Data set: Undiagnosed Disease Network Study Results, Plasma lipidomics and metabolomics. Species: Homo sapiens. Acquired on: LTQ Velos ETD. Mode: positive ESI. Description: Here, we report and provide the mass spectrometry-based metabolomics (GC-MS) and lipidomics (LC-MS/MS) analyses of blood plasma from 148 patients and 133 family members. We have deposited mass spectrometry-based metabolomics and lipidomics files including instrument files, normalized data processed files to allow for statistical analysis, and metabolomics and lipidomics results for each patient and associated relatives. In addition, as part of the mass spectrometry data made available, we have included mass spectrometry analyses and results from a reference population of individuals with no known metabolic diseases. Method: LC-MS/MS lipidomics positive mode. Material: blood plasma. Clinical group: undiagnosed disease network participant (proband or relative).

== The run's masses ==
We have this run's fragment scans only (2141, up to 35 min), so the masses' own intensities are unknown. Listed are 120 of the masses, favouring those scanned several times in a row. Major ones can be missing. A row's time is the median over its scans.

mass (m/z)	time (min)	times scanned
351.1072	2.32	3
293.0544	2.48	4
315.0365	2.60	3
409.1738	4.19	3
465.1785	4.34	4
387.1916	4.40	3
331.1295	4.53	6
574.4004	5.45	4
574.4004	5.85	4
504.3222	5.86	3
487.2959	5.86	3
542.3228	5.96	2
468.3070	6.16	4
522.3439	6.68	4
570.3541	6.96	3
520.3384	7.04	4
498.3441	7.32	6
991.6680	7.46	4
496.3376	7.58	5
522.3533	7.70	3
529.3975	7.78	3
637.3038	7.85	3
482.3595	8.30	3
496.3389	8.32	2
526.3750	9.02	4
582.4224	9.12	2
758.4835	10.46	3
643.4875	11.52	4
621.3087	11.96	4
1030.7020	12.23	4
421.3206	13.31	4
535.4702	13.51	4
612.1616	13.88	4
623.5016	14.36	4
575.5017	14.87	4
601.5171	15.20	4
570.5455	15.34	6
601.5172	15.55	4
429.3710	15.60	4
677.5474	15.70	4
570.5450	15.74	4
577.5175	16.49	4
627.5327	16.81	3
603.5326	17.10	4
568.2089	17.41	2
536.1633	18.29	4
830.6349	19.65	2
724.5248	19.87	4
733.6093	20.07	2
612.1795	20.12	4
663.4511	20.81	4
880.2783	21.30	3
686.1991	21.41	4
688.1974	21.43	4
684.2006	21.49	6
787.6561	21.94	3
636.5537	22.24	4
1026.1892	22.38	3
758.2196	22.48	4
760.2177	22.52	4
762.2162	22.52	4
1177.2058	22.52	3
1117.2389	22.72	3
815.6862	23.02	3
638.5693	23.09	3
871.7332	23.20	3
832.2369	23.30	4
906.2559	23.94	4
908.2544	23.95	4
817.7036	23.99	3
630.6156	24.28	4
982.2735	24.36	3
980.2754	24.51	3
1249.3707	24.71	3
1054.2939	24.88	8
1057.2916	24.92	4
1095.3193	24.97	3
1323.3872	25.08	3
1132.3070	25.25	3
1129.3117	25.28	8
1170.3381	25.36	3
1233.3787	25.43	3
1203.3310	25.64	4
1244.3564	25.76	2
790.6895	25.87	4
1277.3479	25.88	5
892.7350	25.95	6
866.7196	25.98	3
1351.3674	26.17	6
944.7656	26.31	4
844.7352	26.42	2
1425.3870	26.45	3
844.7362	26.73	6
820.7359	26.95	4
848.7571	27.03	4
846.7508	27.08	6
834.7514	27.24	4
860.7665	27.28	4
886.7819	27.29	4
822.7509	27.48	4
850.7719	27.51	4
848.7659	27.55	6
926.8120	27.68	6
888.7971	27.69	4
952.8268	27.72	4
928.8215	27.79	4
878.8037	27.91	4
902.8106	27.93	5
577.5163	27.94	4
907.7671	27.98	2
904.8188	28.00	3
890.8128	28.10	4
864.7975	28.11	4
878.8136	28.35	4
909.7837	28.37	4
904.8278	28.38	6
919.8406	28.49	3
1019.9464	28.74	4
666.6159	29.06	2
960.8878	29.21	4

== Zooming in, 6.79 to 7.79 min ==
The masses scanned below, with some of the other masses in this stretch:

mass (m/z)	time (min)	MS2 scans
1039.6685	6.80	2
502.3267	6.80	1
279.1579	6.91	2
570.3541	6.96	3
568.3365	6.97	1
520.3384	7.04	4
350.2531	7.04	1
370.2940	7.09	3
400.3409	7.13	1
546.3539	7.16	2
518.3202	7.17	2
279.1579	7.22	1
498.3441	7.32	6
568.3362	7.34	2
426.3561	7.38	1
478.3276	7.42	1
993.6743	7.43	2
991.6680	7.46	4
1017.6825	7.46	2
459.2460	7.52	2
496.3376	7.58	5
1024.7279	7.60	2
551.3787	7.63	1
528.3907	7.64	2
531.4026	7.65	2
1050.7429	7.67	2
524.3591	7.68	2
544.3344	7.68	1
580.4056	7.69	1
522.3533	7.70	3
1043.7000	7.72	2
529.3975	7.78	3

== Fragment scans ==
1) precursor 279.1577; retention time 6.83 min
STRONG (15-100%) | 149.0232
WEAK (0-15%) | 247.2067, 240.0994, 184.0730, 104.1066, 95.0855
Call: Ion C16H23O4+, likely [M+H]+ of C16H22O4; structure open. A better scan would help confirm this. Confidence 0.89.
Peak formulas, by exact mass: 149.0232: C8H5O3+ (C8H18O lost)
Ranked candidates for C16H22O4 [M+H]+: Dibutyl phthalate, CCCCOC(=O)c1ccccc1C(=O)OCCCC (0.27); Diisobutyl phthalate, CC(C)COC(=O)c1ccccc1C(=O)OCC(C)C (0.07); Octyl hydrogen phthalate, CCCCCCCCOC(=O)c1ccccc1C(=O)O (0.06); not listed (0.60)

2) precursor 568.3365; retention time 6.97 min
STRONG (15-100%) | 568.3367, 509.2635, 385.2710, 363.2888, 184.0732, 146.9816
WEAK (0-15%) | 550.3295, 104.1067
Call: Ion C28H52NNaO7P+, likely [M+Na]+ of C28H52NO7P; structure open. Confidence 0.89. Likely class: Glycerophospholipids.
Peak formulas, by exact mass: 568.3367: precursor; 509.2635: C25H43NaO7P+ (C3H9N lost); 363.2888: C23H39O3+; 146.9816: C2H5NaO4P+; 104.1067: C5H14NO+

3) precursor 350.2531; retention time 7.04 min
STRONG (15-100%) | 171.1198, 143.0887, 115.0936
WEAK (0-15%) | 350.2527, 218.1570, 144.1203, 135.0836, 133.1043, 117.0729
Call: Formula candidates: C18H40NOS2+, score 0.13.

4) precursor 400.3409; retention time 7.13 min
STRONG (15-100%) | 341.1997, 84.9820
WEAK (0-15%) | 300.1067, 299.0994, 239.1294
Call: Ion formula C23H46NO4+; adduct and structure open. A better scan would help confirm this. Much of the strong signal is not assigned to this ion.

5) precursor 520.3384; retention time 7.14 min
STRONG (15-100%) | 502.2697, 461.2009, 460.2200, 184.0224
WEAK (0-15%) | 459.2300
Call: Ion formula C26H51NO7P+; adduct and structure open. A better scan would help confirm this. Much of the strong signal is not assigned to this ion.

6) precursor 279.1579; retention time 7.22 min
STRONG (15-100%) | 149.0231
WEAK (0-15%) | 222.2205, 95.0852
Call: Tentatively Dibutyl phthalate, CCCCOC(=O)c1ccccc1C(=O)OCCCC or a related isomer (C16H22O4, [M+H]+). Confidence 0.52. Likely class: Benzene and substituted derivatives.
Peak formulas, by exact mass: 149.0231: C8H5O3+ (C8H18O lost); 95.0852: C7H11+ (C9H12O4 lost)

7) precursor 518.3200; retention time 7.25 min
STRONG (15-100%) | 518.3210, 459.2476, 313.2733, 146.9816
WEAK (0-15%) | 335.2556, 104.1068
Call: Tentatively the lipid LPC 16:0 (C24H50NO7P, [M+Na]+). Confidence 0.64.
Peak formulas, by exact mass: 518.3210: precursor; 459.2476: C21H41NaO7P+ (C3H9N lost); 313.2733: C19H37O3+; 146.9816: C2H5NaO4P+; 104.1068: C5H14NO+

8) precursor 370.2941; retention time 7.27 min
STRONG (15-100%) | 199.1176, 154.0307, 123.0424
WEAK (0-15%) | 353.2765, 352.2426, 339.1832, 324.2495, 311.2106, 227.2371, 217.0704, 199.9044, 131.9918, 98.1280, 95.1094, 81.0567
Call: Best ion formula, uncertain: C21H40NO4+. Much of the strong signal is not assigned to this ion.

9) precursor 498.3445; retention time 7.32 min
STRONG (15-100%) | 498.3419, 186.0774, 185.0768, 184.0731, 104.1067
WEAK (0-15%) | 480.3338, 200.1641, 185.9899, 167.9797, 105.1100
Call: Best ion formula, uncertain: C24H51NO7P+. The selected precursor is its M+2 isotope peak. Confidence 0.85.

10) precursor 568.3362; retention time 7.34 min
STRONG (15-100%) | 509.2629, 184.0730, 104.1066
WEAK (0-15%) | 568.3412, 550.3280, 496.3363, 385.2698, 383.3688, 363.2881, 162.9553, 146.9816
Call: Best ion formula, uncertain: C28H52NNaO7P+. Confidence 0.77. Likely class: Glycerophospholipids.
Peak formulas, by exact mass: 568.3412: precursor; 550.3280: C28H50NNaO6P+ (H2O lost); 509.2629: C25H43NaO7P+ (C3H9N lost); 146.9816: C2H5NaO4P+; 104.1066: C5H14NO+

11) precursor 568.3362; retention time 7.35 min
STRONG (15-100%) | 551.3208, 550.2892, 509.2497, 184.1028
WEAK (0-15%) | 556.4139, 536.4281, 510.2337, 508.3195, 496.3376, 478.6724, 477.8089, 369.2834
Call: Best ion formula, uncertain: C28H52NNaO7P+. A better scan would help confirm this.

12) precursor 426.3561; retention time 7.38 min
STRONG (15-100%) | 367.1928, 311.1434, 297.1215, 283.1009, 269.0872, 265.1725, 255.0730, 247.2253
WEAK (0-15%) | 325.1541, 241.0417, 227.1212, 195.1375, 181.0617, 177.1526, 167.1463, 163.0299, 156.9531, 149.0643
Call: Best ion formula, uncertain: C25H48NO4+. Much of the strong signal is not assigned to this ion.

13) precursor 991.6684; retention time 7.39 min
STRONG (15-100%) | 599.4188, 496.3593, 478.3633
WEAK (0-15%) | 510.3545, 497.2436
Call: Ion formula C48H101N2O14P2+; adduct and structure open. A better scan would help confirm this. Confidence 0.96.
Peak formulas, by exact mass: 599.4188: C30H65O7P2+; 478.3633: C25H53NO5P+

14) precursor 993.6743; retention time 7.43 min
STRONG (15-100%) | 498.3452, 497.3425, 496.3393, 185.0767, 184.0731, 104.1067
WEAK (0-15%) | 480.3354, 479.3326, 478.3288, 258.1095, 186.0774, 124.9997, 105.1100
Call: Best ion formula, uncertain: C48H101N2O14P2+. The selected precursor is its M+2 isotope peak. Confidence 0.61.

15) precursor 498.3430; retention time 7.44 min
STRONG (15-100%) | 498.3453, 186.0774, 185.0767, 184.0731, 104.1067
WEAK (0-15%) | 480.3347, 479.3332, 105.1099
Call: Best ion formula, uncertain: C24H51NO7P+. The selected precursor is its M+2 isotope peak. Confidence 0.69.

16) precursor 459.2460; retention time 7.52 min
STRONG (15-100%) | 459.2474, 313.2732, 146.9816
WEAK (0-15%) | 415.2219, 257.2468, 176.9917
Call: Tentatively C=COP(=O)(O)OCC(O)COC(=O)CCCCCCCCCCCCCCC or a related isomer (C21H41O7P, [M+Na]+). Confidence 0.51. Likely class: Glycerophospholipids.
Peak formulas, by exact mass: 459.2474: precursor; 313.2732: C19H37O3+ (C2H4NaO4P lost); 146.9816: C2H5NaO4P+
Ranked candidates for C21H41O7P [M+Na]+: C=COP(=O)(O)OCC(O)COC(=O)CCCCCCCCCCCCCCC (0.25); CCCCCCCCCCCCCCCC(=O)OCC(O)COP1(=O)OCCO1 (in silico) (0.10); not listed (0.65)

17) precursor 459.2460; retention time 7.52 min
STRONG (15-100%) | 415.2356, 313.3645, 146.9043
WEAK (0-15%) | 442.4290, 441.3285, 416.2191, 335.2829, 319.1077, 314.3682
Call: Best ion formula, uncertain: C21H41NaO7P+. A better scan would help confirm this. Much of the strong signal is not assigned to this ion.

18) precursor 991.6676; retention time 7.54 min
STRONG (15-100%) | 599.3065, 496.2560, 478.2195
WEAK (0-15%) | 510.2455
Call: Ion formula C48H101N2O14P2+; adduct and structure open. A better scan would help confirm this.

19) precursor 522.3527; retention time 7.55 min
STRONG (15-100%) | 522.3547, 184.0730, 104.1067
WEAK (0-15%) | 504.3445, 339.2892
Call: [M+H]+ of LPC 18:1, C26H52NO7P (rule-based lipid annotation).
Peak formulas, by exact mass: 522.3547: precursor; 504.3445: C26H51NO6P+ (H2O lost); 184.0730: C5H15NO4P+; 104.1067: C5H14NO+

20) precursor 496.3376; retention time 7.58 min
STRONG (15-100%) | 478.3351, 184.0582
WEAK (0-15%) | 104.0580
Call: Ion formula C24H51NO7P+; adduct and structure open. May be an in-source fragment. Much of the strong signal is not assigned to this ion.

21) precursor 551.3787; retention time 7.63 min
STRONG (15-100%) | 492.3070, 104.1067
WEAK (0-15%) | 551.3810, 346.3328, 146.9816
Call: Neutral losses: C3H9N to 492.3070. Small ions: 104.1067 C5H14NO+. Possible markers: 104.1067 (choline).

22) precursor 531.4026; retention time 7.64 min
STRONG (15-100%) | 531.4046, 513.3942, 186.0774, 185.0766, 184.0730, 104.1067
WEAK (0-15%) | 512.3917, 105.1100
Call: Neutral losses: H2O to 513.3942. Small ions: 104.1067 C5H14NO+. Possible markers: 104.1067 (choline).

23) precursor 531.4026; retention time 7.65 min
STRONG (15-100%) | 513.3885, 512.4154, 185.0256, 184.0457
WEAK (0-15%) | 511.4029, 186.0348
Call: Best ion formula, uncertain: C33H55O5+. A better scan would help confirm this. Much of the strong signal is not assigned to this ion.

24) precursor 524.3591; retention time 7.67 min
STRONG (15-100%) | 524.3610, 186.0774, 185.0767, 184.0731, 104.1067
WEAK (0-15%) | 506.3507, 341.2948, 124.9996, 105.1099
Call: Ion formula C26H53NO7P+; adduct and structure open. The selected precursor is its M+2 isotope peak. Confidence 0.91.

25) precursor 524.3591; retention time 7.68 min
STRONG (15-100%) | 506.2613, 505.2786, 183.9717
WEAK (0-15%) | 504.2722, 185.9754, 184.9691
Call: Best ion formula, uncertain: C26H53NO7P+. The selected precursor is its M+2 isotope peak.

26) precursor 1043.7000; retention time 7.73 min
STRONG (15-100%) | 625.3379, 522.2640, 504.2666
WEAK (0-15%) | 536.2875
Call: Appears at about the same time as scan 19, and the two masses fit one molecule, C26H52NO7P, as [M+H]+ there and [2M+H]+ here. The ion is then C52H105N2O14P2+.

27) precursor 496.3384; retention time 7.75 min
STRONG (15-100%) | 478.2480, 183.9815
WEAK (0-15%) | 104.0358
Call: Ion formula C24H51NO7P+; adduct and structure open. A better scan would help confirm this. Much of the strong signal is not assigned to this ion.

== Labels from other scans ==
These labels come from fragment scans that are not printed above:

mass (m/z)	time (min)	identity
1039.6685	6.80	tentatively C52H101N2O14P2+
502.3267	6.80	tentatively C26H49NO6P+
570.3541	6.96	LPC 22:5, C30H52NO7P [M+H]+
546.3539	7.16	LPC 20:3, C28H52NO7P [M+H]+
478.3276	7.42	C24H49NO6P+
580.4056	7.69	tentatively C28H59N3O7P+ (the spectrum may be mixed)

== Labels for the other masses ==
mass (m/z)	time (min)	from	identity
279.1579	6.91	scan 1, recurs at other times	probably C16H22O4 [M+H]+ (perhaps background, or a peak's tail)
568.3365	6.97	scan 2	probably C28H52NO7P [M+Na]+
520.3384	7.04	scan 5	probably C26H51NO7P+ (the spectrum may be mixed)
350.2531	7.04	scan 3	no label
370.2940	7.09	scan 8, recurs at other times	tentatively C21H40NO4+ (the spectrum may be mixed) (perhaps background, or a peak's tail)
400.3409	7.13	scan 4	probably C23H46NO4+ (the spectrum may be mixed)
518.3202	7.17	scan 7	tentatively LPC 16:0, C24H50NO7P [M+Na]+
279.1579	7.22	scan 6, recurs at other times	tentatively Dibutyl phthalate or an isomer, C16H22O4 [M+H]+, usually a lab contaminant (perhaps background, or a peak's tail)
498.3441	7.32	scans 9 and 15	perhaps an isotope peak of C24H51NO7P+
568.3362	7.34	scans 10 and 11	tentatively C28H52NNaO7P+
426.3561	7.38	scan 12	tentatively C25H48NO4+ (the spectrum may be mixed)
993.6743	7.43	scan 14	perhaps an isotope peak of C48H101N2O14P2+
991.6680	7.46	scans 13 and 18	probably C48H101N2O14P2+
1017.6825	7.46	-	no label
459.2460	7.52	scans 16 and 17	tentatively C=COP(=O)(O)OCC(O)COC(=O)CCCCCCCCCCCCCCC or an isomer, C21H41O7P [M+Na]+
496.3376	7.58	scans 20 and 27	probably C24H51NO7P+ (the spectrum may be mixed)
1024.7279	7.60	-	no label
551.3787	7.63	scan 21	no label
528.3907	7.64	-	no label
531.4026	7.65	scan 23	tentatively C33H55O5+ (the spectrum may be mixed)
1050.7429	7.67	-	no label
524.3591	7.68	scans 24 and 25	perhaps an isotope peak of C26H53NO7P+
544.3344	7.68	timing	probably [M+Na]+ of the molecule that gives 522.3533 (LPC 18:1)
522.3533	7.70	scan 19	LPC 18:1, C26H52NO7P [M+H]+
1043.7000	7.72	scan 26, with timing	probably [2M+H]+ of the molecule that gives 522.3533 (LPC 18:1)
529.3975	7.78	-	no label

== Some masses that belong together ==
- At 7.70 min, 3 masses probably come from one molecule, LPC 18:1 (C26H52NO7P): 522.3533 [M+H]+, 544.3344 [M+Na]+ and 1043.7000 [2M+H]+.